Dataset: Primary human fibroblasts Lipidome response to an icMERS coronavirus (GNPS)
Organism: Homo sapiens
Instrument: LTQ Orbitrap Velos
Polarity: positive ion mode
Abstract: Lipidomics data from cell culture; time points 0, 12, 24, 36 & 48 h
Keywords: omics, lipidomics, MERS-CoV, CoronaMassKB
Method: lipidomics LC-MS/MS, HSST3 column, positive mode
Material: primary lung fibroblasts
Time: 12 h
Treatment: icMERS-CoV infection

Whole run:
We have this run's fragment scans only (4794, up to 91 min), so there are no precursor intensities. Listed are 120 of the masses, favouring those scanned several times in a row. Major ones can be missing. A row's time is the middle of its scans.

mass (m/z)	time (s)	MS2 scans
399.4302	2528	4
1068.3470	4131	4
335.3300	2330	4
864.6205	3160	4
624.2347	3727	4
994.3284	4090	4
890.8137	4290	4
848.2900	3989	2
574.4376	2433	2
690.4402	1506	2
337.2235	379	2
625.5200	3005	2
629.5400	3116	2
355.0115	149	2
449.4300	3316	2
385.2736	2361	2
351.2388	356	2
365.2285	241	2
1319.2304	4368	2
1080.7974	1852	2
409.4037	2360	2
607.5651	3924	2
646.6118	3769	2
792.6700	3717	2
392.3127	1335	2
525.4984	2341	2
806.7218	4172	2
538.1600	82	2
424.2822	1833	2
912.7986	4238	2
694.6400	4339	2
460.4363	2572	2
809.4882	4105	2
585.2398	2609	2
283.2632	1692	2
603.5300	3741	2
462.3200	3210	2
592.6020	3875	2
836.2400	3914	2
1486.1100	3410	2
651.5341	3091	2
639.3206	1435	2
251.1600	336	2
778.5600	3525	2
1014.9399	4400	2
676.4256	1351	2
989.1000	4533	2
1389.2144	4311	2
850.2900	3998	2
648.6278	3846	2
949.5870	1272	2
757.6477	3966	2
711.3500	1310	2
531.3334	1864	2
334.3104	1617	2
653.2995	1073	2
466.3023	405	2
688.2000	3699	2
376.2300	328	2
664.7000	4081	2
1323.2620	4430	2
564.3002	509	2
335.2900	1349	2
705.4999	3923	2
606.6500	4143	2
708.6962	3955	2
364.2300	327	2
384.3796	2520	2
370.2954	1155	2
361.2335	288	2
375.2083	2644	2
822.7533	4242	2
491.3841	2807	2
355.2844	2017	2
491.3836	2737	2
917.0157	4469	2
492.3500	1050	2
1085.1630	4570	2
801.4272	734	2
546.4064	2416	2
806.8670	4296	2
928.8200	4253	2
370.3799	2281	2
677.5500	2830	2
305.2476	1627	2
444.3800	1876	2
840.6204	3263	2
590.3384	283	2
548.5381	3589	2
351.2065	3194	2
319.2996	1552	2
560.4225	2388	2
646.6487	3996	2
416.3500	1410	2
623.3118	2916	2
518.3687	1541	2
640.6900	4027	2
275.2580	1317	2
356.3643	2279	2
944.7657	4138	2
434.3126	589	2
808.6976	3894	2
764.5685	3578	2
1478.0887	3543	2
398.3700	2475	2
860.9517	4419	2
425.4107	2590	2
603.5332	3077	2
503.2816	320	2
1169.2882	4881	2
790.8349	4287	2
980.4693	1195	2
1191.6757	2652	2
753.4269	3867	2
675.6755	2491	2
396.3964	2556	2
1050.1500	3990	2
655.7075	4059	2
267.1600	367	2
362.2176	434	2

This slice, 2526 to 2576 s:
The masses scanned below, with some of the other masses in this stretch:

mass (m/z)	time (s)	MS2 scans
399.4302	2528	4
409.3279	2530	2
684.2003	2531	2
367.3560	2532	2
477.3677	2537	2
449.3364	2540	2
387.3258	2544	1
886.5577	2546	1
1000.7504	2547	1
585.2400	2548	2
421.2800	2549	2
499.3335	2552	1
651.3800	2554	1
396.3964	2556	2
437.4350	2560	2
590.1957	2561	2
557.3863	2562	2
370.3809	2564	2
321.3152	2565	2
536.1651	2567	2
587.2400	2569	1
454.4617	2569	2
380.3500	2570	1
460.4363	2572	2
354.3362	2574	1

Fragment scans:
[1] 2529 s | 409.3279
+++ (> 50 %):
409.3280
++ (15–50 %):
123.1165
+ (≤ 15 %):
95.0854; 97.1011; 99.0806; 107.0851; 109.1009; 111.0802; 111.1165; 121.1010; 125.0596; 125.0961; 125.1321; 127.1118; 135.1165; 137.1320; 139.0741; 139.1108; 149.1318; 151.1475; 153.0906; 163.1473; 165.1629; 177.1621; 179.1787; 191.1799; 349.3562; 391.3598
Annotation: By mass alone: 151.1475 C11H19+, 149.1318 C11H17+, 137.1320 C10H17+, 135.1165 C10H15+, 125.1321 C9H17+, 123.1165 C9H15+, 121.1010 C9H13+, 111.1165 C8H15+, 109.1009 C8H13+, 107.0851 C8H11+, 97.1011 C7H13+, 95.0854 C7H11+. Formula candidates: C25H45O4+, score 0.42. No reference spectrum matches.

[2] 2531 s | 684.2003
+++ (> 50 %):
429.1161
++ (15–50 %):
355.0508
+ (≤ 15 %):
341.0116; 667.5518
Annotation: Reads as siloxane background ion. This scan alone may not settle the call.

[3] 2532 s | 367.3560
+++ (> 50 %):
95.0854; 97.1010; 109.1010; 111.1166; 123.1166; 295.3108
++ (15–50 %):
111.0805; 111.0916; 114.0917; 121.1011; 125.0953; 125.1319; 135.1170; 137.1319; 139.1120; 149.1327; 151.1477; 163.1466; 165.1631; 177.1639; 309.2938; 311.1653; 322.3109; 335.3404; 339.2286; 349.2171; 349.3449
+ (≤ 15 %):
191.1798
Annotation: Ion C24H47O2+, likely [M+H]+ of C24H46O2; structure open.
Assigned peaks:
  95.0854: C7H11+
  97.1010: C7H13+
  109.1010: C8H13+
  111.0805: C7H11O+
  111.1166: C8H15+
  121.1011: C9H13+
  123.1166: C9H15+
  125.0953: C8H13O+
  125.1319: C9H17+
  135.1170: C10H15+
  137.1319: C10H17+
  139.1120: C9H15O+
  149.1327: C11H17+
  151.1477: C11H19+
  165.1631: C12H21+
  177.1639: C13H21+
  191.1798: C14H23+
  349.3449: C24H45O+ (H2O lost)

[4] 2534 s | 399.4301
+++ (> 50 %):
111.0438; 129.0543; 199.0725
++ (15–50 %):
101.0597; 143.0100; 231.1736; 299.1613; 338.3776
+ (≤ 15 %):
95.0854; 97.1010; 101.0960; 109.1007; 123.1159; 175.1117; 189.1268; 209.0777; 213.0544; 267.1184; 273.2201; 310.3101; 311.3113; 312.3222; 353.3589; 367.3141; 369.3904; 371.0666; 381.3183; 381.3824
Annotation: By mass alone: 109.1007 C8H13+, 97.1010 C7H13+, 95.0854 C7H11+. No formula scored well. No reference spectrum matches.

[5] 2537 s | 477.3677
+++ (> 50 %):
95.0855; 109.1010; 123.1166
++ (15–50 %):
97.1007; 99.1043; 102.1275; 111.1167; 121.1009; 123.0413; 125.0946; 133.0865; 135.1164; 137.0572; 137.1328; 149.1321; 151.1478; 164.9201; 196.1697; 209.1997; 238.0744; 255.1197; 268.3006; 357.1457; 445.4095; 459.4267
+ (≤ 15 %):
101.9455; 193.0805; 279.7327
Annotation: By mass alone: 151.1478 C11H19+, 149.1321 C11H17+, 137.1328 C10H17+, 135.1164 C10H15+, 133.0865 C6H13O3+, 123.1166 C9H15+, 121.1009 C9H13+, 111.1167 C8H15+, 109.1010 C8H13+, 102.1275 C6H16N+, 97.1007 C7H13+, 95.0855 C7H11+. Possible markers: 133.0865 (polyethylene glycol unit). No formula scored well. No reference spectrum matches.

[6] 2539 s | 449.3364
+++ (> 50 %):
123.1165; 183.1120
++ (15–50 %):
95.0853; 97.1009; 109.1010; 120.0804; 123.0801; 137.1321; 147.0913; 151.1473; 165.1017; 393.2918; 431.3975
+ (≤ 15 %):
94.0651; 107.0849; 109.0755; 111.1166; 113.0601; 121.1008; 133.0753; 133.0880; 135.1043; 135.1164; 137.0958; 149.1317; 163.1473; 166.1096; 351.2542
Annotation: Formula candidates: C26H45N2O4+, score 0.57. If right, neutral C26H44N2O4, [M+H]+. Under C26H45N2O4+: assigned product ions: 351.2542 C21H35O4+, 183.1120 C9H15N2O2+, 165.1017 C9H13N2O+, 163.1473 C12H19+, 151.1473 C11H19+, 149.1317 C11H17+, 147.0913 C9H11N2+, 137.1321 C10H17+, 137.0958 C9H13O+, 135.1164 C10H15+, 133.0753 C8H9N2+, 123.1165 C9H15+, 123.0801 C8H11O+, 121.1008 C9H13+, 120.0804 C8H10N+, 113.0601 C6H9O2+, 111.1166 C8H15+, 109.1010 C8H13+, 109.0755 C6H9N2+, 107.0849 C8H11+, 97.1009 C7H13+, 95.0853 C7H11+, 94.0651 C6H8N+. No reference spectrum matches.

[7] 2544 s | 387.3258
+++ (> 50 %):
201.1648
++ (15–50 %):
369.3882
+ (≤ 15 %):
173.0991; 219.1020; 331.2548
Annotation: Formula candidates: C26H43O2+, score 0.51. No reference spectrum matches.

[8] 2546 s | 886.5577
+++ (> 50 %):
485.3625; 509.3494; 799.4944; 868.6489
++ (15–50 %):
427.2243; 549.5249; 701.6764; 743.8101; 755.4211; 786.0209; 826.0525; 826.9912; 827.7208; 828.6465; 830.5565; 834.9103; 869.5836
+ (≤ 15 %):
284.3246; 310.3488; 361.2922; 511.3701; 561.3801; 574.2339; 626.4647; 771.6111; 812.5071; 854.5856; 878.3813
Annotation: Ion formula probably C50H81NO10P+. This ion alone may not settle the call.

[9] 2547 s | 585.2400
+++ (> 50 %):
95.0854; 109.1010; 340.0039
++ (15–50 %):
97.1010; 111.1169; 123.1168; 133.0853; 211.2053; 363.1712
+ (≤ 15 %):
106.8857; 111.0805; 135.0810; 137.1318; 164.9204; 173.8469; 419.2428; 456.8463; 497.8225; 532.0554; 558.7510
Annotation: By mass alone: 137.1318 C10H17+, 135.0810 C9H11O+, 123.1168 C9H15+, 111.1169 C8H15+, 109.1010 C8H13+, 97.1010 C7H13+, 95.0854 C7H11+. No formula scored well. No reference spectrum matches.

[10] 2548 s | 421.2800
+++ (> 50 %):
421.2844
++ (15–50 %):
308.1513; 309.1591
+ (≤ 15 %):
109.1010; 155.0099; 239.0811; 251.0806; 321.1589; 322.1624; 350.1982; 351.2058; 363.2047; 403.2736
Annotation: Ion C27H37N2O2+, likely [M+H]+ of C27H36N2O2; structure open. Likely class: Anthracenes.
Assigned peaks:
  109.1010: C8H13+
  239.0811: C14H11N2O2+
  251.0806: C15H11N2O2+
  308.1513: C19H20N2O2+•
  309.1591: C19H21N2O2+
  321.1589: C20H21N2O2+
  350.1982: C22H26N2O2+•
  351.2058: C22H27N2O2+ (C5H10 lost)
  363.2047: C23H27N2O2+ (C4H10 lost)
  403.2736: C27H35N2O+ (H2O lost)
  421.2844: C27H37N2O2+ (precursor)
Chance of each structure for C27H36N2O2 [M+H]+:
  CCCCCCCCNc1ccc(NCCCCC)c2c1C(=O)c1ccccc1C2=O (in silico), p=16%
  CCCCC(CC)CNc1ccc(NCCC(C)C)c2c1C(=O)c1ccccc1C2=O, p=12%
  other, p=72%

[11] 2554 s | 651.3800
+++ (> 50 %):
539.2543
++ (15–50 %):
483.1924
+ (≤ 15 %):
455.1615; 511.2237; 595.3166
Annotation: Losses from the precursor: C4H8 to 595.3166. Formula candidates: C39H56O6P+, score 0.27. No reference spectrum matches.

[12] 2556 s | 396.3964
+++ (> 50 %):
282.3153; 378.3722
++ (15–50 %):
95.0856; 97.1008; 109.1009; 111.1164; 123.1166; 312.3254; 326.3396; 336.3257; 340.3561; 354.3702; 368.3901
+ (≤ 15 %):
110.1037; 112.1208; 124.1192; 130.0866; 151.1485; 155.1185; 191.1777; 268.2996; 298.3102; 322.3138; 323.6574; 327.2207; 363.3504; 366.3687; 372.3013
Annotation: By mass alone: 155.1185 C8H15N2O+, 151.1485 C11H19+, 130.0866 C6H12NO2+, 123.1166 C9H15+, 111.1164 C8H15+, 109.1009 C8H13+, 97.1008 C7H13+, 95.0856 C7H11+. No formula scored well. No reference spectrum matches.

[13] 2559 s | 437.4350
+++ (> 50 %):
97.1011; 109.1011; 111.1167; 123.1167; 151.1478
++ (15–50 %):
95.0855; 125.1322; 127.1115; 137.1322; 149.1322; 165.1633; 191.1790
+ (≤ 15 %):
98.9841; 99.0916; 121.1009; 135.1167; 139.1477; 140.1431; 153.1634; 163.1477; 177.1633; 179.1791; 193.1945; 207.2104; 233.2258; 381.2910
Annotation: Ion C29H57O2+, likely [M+H]+ of C29H56O2; structure open.
Assigned peaks:
  95.0855: C7H11+
  97.1011: C7H13+
  109.1011: C8H13+
  111.1167: C8H15+
  121.1009: C9H13+
  123.1167: C9H15+
  125.1322: C9H17+
  127.1115: C8H15O+
  135.1167: C10H15+
  137.1322: C10H17+
  139.1477: C10H19+
  149.1322: C11H17+
  151.1478: C11H19+
  153.1634: C11H21+
  163.1477: C12H19+
  165.1633: C12H21+
  177.1633: C13H21+
  179.1791: C13H23+
  191.1790: C14H23+
  193.1945: C14H25+
  207.2104: C15H27+
  233.2258: C17H29+

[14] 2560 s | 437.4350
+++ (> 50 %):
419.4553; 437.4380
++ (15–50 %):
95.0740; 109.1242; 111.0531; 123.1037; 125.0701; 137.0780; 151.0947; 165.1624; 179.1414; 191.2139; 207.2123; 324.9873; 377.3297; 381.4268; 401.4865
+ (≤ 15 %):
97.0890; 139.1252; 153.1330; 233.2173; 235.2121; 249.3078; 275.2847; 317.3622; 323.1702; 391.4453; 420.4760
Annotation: Ion formula C29H57O2+; adduct and structure open. This scan alone may not settle the call. Much of the strong signal is not assigned to this ion.

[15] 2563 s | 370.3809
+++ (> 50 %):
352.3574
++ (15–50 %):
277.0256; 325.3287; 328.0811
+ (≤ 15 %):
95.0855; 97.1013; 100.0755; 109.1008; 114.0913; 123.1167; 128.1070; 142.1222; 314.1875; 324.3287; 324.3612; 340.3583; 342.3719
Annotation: By mass alone: 123.1167 C9H15+, 109.1008 C8H13+, 97.1013 C7H13+, 95.0855 C7H11+. No formula scored well. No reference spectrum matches.

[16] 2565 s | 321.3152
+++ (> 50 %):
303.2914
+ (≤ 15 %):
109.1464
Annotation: Ion formula C22H41O+; adduct and structure open. This scan alone may not settle the call. Much of the strong signal is not assigned to this ion.

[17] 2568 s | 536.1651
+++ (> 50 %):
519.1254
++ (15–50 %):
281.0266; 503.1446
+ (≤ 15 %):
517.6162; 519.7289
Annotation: Reads as siloxane background ion. This scan alone may not settle the call.

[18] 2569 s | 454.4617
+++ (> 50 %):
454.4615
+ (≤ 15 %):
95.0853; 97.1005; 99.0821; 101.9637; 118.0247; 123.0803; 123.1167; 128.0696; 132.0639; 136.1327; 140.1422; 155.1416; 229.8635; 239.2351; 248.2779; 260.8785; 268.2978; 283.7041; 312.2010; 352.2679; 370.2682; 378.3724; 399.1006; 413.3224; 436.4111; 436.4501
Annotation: Ion formula probably C29H60NO2+. This scan alone may not settle the call.

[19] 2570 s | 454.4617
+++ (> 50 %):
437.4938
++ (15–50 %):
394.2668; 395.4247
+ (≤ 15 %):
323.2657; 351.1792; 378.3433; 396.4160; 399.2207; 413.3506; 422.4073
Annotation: Ion formula probably C29H60NO2+. Much of the strong signal is not assigned to this ion.

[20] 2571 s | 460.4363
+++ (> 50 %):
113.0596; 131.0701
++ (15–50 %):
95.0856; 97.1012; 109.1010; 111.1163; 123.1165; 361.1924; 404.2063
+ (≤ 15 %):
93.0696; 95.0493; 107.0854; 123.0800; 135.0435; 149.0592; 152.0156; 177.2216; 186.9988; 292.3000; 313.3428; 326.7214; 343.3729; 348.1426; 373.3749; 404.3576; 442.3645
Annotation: By mass alone: 123.1165 C9H15+, 111.1163 C8H15+, 109.1010 C8H13+, 107.0854 C8H11+, 97.1012 C7H13+, 95.0856 C7H11+, 93.0696 C7H9+. Formula candidates: C27H58NO4+, score 0.21. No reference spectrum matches.

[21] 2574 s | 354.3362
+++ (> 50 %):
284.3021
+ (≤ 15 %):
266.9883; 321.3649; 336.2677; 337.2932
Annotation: Ion formula probably C22H44NO2+. This scan alone may not settle the call. Much of the strong signal is not assigned to this ion.

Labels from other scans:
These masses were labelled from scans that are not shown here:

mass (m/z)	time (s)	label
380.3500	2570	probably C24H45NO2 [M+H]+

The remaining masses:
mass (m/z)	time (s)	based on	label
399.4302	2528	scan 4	not assigned
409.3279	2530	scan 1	not assigned
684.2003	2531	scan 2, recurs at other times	probably a siloxane background ion (perhaps background, or a peak's tail)
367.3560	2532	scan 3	probably C24H46O2 [M+H]+
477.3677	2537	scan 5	not assigned
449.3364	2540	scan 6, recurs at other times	not assigned (perhaps background, or a peak's tail)
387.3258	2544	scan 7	not assigned
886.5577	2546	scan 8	tentatively C50H81NO10P+
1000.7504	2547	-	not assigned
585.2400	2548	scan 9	not assigned
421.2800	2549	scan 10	probably C27H36N2O2 [M+H]+
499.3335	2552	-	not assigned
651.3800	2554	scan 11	not assigned
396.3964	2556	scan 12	not assigned
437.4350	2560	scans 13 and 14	probably C29H56O2 [M+H]+
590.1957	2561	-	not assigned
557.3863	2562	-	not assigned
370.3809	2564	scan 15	not assigned
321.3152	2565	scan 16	probably C22H41O+ (the spectrum may be mixed)
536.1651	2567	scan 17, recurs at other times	probably a siloxane background ion (perhaps background, or a peak's tail)
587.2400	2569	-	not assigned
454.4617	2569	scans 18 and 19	tentatively C29H60NO2+
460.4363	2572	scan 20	not assigned
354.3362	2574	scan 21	tentatively C22H44NO2+ (the spectrum may be mixed)